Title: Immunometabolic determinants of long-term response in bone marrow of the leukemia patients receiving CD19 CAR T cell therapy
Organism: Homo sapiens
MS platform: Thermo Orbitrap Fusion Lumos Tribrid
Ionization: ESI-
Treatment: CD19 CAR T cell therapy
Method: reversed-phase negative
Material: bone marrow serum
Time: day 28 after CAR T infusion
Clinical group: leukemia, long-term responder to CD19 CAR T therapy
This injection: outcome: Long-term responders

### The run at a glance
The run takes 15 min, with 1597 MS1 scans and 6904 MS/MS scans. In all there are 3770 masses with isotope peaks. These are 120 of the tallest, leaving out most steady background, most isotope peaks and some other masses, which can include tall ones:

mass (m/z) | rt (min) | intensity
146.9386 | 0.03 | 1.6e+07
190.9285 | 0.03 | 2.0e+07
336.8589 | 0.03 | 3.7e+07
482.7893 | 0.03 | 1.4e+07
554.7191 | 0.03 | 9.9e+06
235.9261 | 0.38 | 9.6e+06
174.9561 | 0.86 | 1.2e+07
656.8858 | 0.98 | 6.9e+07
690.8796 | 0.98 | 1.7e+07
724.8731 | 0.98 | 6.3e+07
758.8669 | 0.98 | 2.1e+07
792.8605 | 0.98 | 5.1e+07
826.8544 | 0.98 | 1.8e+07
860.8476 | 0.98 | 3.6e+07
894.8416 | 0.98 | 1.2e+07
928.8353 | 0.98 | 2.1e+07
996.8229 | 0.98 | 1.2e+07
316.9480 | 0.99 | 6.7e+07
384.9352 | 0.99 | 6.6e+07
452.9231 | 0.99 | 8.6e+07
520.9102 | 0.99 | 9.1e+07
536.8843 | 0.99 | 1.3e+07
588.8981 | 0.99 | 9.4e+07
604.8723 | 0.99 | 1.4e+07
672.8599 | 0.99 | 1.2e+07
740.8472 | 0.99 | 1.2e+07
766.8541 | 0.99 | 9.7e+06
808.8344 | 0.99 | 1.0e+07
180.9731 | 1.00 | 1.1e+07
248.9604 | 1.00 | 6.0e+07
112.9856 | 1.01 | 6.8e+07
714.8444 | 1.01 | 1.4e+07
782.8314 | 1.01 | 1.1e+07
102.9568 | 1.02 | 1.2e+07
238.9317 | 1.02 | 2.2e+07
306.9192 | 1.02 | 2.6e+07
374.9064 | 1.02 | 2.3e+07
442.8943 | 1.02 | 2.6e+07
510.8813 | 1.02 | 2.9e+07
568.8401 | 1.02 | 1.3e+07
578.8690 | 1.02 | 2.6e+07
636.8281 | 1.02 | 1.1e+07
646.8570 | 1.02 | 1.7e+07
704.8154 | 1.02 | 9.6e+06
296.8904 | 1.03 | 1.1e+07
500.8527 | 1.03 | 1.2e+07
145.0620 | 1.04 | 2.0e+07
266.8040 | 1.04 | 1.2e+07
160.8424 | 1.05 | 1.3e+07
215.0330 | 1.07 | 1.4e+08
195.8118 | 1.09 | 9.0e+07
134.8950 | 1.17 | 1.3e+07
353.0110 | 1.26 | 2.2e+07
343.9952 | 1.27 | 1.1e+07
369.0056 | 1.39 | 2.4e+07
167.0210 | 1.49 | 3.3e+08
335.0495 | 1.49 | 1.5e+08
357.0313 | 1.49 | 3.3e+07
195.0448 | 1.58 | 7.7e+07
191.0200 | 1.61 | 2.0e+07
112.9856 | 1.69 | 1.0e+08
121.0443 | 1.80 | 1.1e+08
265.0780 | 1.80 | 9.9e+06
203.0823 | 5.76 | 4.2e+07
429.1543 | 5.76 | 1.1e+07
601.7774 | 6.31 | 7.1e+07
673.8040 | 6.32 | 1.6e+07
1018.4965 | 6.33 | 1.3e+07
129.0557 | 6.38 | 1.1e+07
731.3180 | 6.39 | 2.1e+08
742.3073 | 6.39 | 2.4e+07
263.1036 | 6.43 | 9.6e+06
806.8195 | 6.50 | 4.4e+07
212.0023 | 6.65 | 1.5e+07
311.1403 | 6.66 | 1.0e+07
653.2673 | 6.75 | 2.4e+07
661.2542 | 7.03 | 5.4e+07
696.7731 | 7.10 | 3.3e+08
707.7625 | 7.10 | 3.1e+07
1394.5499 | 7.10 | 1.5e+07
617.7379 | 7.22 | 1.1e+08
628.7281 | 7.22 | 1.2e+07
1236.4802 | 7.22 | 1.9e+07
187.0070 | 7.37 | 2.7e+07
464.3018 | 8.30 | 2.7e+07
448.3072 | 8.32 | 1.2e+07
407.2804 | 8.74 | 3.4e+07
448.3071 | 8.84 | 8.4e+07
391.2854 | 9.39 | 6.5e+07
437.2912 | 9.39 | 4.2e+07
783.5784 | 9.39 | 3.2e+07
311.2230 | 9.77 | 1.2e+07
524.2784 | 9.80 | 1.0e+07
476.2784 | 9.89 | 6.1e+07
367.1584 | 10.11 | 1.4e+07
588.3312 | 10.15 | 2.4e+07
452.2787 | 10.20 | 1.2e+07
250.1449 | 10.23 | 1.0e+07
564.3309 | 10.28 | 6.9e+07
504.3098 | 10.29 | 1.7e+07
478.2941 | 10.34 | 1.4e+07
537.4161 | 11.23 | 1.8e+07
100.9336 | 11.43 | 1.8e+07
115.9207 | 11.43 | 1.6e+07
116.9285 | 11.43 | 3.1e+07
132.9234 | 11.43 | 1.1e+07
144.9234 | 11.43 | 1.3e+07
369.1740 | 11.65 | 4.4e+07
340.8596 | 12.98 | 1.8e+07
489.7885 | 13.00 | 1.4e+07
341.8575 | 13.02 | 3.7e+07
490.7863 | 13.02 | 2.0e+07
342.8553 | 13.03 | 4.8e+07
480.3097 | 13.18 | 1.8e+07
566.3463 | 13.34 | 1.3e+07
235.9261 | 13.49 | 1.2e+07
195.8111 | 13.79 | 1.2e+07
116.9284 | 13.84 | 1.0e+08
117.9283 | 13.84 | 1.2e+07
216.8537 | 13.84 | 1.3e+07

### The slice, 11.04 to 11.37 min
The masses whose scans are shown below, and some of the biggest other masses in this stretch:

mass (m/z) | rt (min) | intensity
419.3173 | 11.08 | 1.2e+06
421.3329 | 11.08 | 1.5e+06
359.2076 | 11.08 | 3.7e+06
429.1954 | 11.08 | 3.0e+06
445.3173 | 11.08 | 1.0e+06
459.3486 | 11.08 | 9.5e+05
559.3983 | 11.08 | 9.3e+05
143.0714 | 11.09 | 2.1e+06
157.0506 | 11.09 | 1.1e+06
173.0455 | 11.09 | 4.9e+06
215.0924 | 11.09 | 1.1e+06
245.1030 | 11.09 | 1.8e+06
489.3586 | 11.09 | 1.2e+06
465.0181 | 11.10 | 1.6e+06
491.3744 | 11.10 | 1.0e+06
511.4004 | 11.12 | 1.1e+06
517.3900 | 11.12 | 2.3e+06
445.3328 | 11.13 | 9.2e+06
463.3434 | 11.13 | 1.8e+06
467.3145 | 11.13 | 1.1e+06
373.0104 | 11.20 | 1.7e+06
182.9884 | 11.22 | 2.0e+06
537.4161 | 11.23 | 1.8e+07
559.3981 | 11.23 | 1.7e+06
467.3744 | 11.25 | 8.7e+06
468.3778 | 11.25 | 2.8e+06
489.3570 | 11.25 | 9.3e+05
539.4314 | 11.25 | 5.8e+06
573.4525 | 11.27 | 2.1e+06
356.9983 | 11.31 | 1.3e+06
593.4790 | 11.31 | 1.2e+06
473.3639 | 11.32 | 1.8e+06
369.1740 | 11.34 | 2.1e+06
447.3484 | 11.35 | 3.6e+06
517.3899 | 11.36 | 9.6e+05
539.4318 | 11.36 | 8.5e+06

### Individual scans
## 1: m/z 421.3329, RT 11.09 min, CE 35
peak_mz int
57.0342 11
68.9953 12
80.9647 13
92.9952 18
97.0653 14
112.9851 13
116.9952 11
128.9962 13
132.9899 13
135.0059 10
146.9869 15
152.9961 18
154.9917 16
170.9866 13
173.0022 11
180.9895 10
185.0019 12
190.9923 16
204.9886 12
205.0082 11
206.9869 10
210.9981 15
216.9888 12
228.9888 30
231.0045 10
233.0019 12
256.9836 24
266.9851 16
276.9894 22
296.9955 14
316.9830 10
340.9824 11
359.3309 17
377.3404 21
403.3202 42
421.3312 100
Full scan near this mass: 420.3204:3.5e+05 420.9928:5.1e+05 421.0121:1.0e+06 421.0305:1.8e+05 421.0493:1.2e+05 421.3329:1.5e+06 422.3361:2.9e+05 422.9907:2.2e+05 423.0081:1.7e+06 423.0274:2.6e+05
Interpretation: Likely the lipid FA 26:3;O2 (C26H46O4, [M-H]-). Much of the strong signal is not assigned to this ion. The spectrum may be mixed.

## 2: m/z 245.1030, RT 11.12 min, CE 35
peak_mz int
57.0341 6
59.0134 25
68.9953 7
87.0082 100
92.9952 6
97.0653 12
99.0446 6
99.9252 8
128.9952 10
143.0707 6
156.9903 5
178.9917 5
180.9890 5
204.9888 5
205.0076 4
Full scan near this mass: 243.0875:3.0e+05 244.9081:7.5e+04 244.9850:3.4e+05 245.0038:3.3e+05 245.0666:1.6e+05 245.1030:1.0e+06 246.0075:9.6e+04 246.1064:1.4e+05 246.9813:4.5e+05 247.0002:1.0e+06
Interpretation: Ion C11H17O6-, likely [M-H]- of C11H18O6; structure open.
Peak formulas, by exact mass:
- m/z 143.0707 C7H11O3-
- m/z 99.0446 C5H7O2-
- m/z 97.0653 C6H9O-
- m/z 87.0082 C3H3O3-
- m/z 59.0134 C2H3O2-
- m/z 57.0341 C3H5O-

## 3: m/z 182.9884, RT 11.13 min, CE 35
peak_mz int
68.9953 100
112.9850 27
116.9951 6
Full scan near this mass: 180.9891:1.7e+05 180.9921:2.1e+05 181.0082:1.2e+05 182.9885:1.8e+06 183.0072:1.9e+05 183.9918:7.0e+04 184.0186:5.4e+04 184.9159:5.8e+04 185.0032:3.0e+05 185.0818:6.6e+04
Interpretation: Composition C3HF6O2-; not identified further. Likely class: Organooxygen compounds.
Peak formulas, by exact mass:
- m/z 112.9850 C2F3O2- (CHF3 lost)
- m/z 68.9953 CF3-

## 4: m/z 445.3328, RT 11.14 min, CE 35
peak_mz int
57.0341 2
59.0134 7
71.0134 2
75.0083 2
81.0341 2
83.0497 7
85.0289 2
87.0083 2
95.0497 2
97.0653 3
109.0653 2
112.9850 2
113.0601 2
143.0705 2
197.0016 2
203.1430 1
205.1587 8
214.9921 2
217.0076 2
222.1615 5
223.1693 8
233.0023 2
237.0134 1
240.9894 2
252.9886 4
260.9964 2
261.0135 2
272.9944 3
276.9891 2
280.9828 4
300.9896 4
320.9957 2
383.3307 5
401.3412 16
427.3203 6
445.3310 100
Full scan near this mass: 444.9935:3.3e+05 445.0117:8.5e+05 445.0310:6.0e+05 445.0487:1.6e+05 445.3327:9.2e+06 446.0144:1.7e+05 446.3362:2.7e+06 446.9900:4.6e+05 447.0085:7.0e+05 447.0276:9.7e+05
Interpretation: Ion C28H45O4-, likely [M-H]- of C28H46O4; structure open.
Peak formulas, by exact mass:
- m/z 445.3310 C28H45O4- precursor
- m/z 427.3203 C28H43O3- (H2O lost)
- m/z 401.3412 C27H45O2- (CO2 lost)
- m/z 383.3307 C27H43O- (CH2O3 lost)
- m/z 223.1693 C14H23O2-
- m/z 222.1615 C14H22O2-•
- m/z 205.1587 C14H21O-
- m/z 203.1430 C14H19O-
- m/z 143.0705 C7H11O3-
- m/z 113.0601 C6H9O2-
- m/z 109.0653 C7H9O-
- m/z 97.0653 C6H9O-
- m/z 95.0497 C6H7O-
- m/z 87.0083 C3H3O3-
- m/z 85.0289 C4H5O2-
- m/z 83.0497 C5H7O-
- m/z 81.0341 C5H5O-
- m/z 75.0083 C2H3O3-
- m/z 71.0134 C3H3O2-
- m/z 59.0134 C2H3O2-
- m/z 57.0341 C3H5O-

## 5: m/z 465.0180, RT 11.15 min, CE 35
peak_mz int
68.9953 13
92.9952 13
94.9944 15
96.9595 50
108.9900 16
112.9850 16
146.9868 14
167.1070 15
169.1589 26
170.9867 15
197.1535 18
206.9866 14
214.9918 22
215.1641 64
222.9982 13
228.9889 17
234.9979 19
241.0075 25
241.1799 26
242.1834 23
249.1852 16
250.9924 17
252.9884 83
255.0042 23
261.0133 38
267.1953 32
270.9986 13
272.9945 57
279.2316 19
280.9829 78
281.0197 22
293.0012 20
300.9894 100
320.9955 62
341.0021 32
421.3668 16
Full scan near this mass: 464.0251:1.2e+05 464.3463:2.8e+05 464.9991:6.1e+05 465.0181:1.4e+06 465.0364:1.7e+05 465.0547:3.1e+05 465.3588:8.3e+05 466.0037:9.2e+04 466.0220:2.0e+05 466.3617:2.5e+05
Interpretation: No annotation. The spectrum may be mixed.

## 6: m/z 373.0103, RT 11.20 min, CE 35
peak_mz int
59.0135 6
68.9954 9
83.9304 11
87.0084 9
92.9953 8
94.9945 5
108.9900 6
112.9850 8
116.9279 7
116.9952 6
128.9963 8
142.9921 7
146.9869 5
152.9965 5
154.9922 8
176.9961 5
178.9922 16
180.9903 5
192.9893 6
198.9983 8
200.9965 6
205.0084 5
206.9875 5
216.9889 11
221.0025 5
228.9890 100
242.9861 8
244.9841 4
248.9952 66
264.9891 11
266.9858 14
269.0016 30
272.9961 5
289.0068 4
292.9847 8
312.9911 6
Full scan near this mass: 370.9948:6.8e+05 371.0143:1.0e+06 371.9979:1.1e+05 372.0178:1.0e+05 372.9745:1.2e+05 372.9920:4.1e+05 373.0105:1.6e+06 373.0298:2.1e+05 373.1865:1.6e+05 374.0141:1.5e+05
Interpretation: Tentative formulas, best first: C16H9ClF3O5- 0.19.

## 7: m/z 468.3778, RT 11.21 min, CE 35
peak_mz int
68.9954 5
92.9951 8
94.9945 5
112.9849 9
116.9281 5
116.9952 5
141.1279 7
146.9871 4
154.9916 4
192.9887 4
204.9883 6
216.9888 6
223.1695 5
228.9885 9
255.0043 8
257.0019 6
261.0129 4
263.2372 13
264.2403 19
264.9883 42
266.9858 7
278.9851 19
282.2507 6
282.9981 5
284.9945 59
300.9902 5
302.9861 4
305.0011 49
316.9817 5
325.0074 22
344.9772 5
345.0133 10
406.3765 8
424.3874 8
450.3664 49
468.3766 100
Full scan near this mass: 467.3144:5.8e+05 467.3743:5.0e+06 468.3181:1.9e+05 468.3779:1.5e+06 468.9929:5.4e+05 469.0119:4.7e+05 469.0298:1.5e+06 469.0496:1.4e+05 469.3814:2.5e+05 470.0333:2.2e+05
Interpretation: Composition C28H51O5-; not identified further. The selected precursor is its M+1 isotope peak. The spectrum may be mixed.

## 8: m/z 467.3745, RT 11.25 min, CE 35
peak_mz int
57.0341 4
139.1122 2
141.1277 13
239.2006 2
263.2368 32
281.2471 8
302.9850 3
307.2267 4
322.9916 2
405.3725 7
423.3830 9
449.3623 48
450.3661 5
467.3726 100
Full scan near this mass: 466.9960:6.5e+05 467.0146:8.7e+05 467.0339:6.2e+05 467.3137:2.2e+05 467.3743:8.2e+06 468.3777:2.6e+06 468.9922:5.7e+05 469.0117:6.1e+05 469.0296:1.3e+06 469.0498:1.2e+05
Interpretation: Ion C28H51O5-, likely [M-H]- of C28H52O5; structure open.
Peak formulas, by exact mass:
- m/z 467.3726 C28H51O5- precursor
- m/z 449.3623 C28H49O4- (H2O lost)
- m/z 423.3830 C27H51O3- (CO2 lost)
- m/z 405.3725 C27H49O2- (CH2O3 lost)
- m/z 307.2267 C19H31O3-
- m/z 281.2471 C18H33O2-
- m/z 263.2368 C18H31O-
- m/z 239.2006 C15H27O2-
- m/z 141.1277 C9H17O-
- m/z 139.1122 C9H15O-
- m/z 57.0341 C3H5O-

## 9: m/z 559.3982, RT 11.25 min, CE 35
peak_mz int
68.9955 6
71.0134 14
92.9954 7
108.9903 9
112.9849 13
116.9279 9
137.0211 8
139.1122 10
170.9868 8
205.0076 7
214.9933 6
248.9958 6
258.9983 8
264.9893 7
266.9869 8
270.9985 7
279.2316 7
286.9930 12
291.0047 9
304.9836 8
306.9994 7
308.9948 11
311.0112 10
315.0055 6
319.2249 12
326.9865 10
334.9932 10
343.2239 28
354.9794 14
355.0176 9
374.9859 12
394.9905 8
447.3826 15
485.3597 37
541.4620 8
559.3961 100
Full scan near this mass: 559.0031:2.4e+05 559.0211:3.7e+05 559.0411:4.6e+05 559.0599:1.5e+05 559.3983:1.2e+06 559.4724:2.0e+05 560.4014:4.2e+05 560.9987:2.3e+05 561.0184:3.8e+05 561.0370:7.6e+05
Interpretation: Ion formula probably C32H56NaO6-. Another ion of the same compound would help confirm this. The spectrum may be mixed.

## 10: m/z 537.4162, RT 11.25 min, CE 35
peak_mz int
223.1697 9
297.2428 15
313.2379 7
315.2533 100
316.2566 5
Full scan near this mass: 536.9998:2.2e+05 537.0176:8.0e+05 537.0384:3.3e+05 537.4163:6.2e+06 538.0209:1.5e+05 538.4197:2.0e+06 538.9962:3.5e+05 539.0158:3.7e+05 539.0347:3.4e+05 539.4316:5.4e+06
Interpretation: Ion formula probably C32H57O6-.
Peak formulas, by exact mass:
- m/z 315.2533 C18H35O4-
- m/z 297.2428 C18H33O3-
- m/z 223.1697 C14H23O2-

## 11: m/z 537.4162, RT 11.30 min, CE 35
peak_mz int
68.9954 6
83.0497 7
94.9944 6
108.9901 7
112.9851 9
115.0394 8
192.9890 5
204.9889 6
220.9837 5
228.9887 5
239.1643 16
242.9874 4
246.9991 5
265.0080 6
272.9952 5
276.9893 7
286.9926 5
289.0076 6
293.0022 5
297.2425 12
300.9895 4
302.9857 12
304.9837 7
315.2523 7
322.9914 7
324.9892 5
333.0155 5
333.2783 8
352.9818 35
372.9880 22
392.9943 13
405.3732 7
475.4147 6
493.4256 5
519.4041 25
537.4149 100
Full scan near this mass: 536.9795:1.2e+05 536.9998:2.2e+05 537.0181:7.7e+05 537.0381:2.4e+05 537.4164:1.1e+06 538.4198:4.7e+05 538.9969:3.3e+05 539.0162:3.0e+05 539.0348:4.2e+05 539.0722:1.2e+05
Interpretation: Composition C32H57O6-; not identified further. This scan alone may not settle the call. The spectrum may be mixed.

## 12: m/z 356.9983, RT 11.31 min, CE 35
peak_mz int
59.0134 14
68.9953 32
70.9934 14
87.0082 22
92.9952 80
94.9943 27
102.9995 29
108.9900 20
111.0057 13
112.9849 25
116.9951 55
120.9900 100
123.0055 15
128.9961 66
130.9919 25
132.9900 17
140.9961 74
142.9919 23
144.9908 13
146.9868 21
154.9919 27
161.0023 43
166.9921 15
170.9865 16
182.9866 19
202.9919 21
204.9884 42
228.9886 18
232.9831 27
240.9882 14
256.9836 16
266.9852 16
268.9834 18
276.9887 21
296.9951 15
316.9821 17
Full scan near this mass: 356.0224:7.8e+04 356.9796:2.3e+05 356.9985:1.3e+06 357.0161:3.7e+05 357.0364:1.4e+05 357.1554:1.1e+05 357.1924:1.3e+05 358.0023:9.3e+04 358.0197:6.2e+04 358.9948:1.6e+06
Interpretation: Reads as metal adduct ion.

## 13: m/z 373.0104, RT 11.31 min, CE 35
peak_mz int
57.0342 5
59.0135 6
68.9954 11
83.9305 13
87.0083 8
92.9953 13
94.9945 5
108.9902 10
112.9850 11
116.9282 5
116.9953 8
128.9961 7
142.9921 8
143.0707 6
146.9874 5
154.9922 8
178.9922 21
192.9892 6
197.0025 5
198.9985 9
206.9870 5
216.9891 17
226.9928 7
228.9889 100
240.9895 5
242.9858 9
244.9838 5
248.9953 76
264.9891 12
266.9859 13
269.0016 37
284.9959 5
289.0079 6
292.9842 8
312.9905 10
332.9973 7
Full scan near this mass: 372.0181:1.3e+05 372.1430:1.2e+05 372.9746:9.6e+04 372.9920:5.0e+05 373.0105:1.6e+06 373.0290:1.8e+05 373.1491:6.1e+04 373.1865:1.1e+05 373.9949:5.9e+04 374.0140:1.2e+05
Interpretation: Unknown.

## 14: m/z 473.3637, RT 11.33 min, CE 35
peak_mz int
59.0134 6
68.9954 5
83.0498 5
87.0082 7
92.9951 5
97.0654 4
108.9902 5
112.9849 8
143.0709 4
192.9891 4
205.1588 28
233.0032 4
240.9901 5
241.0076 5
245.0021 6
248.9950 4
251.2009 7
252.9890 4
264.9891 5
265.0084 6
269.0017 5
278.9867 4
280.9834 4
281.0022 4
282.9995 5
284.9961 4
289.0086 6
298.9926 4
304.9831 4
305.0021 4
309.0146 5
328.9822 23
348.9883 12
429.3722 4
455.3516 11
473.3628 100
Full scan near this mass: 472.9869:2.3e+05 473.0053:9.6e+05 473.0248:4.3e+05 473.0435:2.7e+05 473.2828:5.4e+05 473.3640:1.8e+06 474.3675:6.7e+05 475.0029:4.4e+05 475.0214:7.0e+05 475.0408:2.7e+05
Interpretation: Ion formula probably C30H49O4-. The spectrum may be mixed.

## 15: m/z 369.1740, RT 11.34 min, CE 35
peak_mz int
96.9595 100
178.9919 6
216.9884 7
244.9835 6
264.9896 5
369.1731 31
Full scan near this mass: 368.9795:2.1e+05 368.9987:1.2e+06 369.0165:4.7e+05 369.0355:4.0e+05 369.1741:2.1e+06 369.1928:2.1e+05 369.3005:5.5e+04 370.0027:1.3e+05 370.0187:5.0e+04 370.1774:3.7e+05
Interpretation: [M-H]- of C19H30O5S; a weak lead is epiandrosterone sulfate, CC12CCC3C(CCC4CC(OS(=O)(=O)O)CCC43C)C1CCC2=O or something close to it. Likely class: Steroids and steroid derivatives. The spectrum may be mixed.
Peak formulas, by exact mass:
- m/z 369.1731 C19H29O5S- precursor
- m/z 96.9595 HO4S-
Chance of each structure for C19H30O5S [M-H]-:
- 0.50 epiandrosterone sulfate, CC12CCC3C(CCC4CC(OS(=O)(=O)O)CCC43C)C1CCC2=O
- 0.07 4-androsten-3beta,17beta-diol 17-sulfate, CC12CCC(O)C=C1CCC1C2CCC2(C)C(OS(=O)(=O)O)CCC12
- 0.05 CC12CCCCC1=CCC1C2CCC2(C(O)OS(=O)(=O)O)CCCC12
- 0.38 other

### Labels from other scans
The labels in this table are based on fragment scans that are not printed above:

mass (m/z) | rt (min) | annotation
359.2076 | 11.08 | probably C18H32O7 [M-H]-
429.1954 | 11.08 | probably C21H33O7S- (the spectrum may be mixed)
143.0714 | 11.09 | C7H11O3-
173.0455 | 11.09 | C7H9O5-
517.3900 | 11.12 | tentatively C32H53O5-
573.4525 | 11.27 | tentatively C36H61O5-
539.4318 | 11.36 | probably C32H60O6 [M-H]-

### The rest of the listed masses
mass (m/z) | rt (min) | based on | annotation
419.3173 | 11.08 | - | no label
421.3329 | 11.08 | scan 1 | likely FA 26:3;O2, C26H46O4 [M-H]- (the spectrum may be mixed)
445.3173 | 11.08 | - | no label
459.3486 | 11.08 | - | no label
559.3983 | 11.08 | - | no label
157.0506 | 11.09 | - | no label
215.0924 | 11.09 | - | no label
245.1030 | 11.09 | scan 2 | probably C11H18O6 [M-H]-
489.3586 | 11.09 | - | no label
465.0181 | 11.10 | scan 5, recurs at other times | no label (perhaps background, or a peak's tail)
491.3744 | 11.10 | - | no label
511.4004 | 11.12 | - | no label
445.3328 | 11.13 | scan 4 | probably C28H46O4 [M-H]-
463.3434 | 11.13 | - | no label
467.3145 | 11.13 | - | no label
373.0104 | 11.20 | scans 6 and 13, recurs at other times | no label (perhaps background, or a peak's tail)
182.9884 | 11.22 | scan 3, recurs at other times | C3HF6O2- (perhaps background, or a peak's tail)
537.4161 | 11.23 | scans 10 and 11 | tentatively C32H57O6-
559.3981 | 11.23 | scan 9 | tentatively C32H56NaO6- (the spectrum may be mixed)
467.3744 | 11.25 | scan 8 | probably C28H52O5 [M-H]-
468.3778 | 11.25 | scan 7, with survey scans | probably an isotope peak of 467.3744
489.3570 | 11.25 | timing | probably [M+Na-2H]- of the molecule that gives 467.3744 (C28H52O5)
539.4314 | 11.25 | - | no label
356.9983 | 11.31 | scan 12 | probably a metal adduct ion
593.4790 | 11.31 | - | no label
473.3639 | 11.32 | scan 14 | tentatively C30H49O4- (the spectrum may be mixed)
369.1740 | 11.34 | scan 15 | tentatively epiandrosterone sulfate or an isomer, C19H30O5S [M-H]- (the spectrum may be mixed)
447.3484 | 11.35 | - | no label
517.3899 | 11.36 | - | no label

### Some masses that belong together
- At 11.25 min, 2 masses probably come from one molecule, C28H52O5: 467.3744 [M-H]- and 489.3570 [M+Na-2H]-.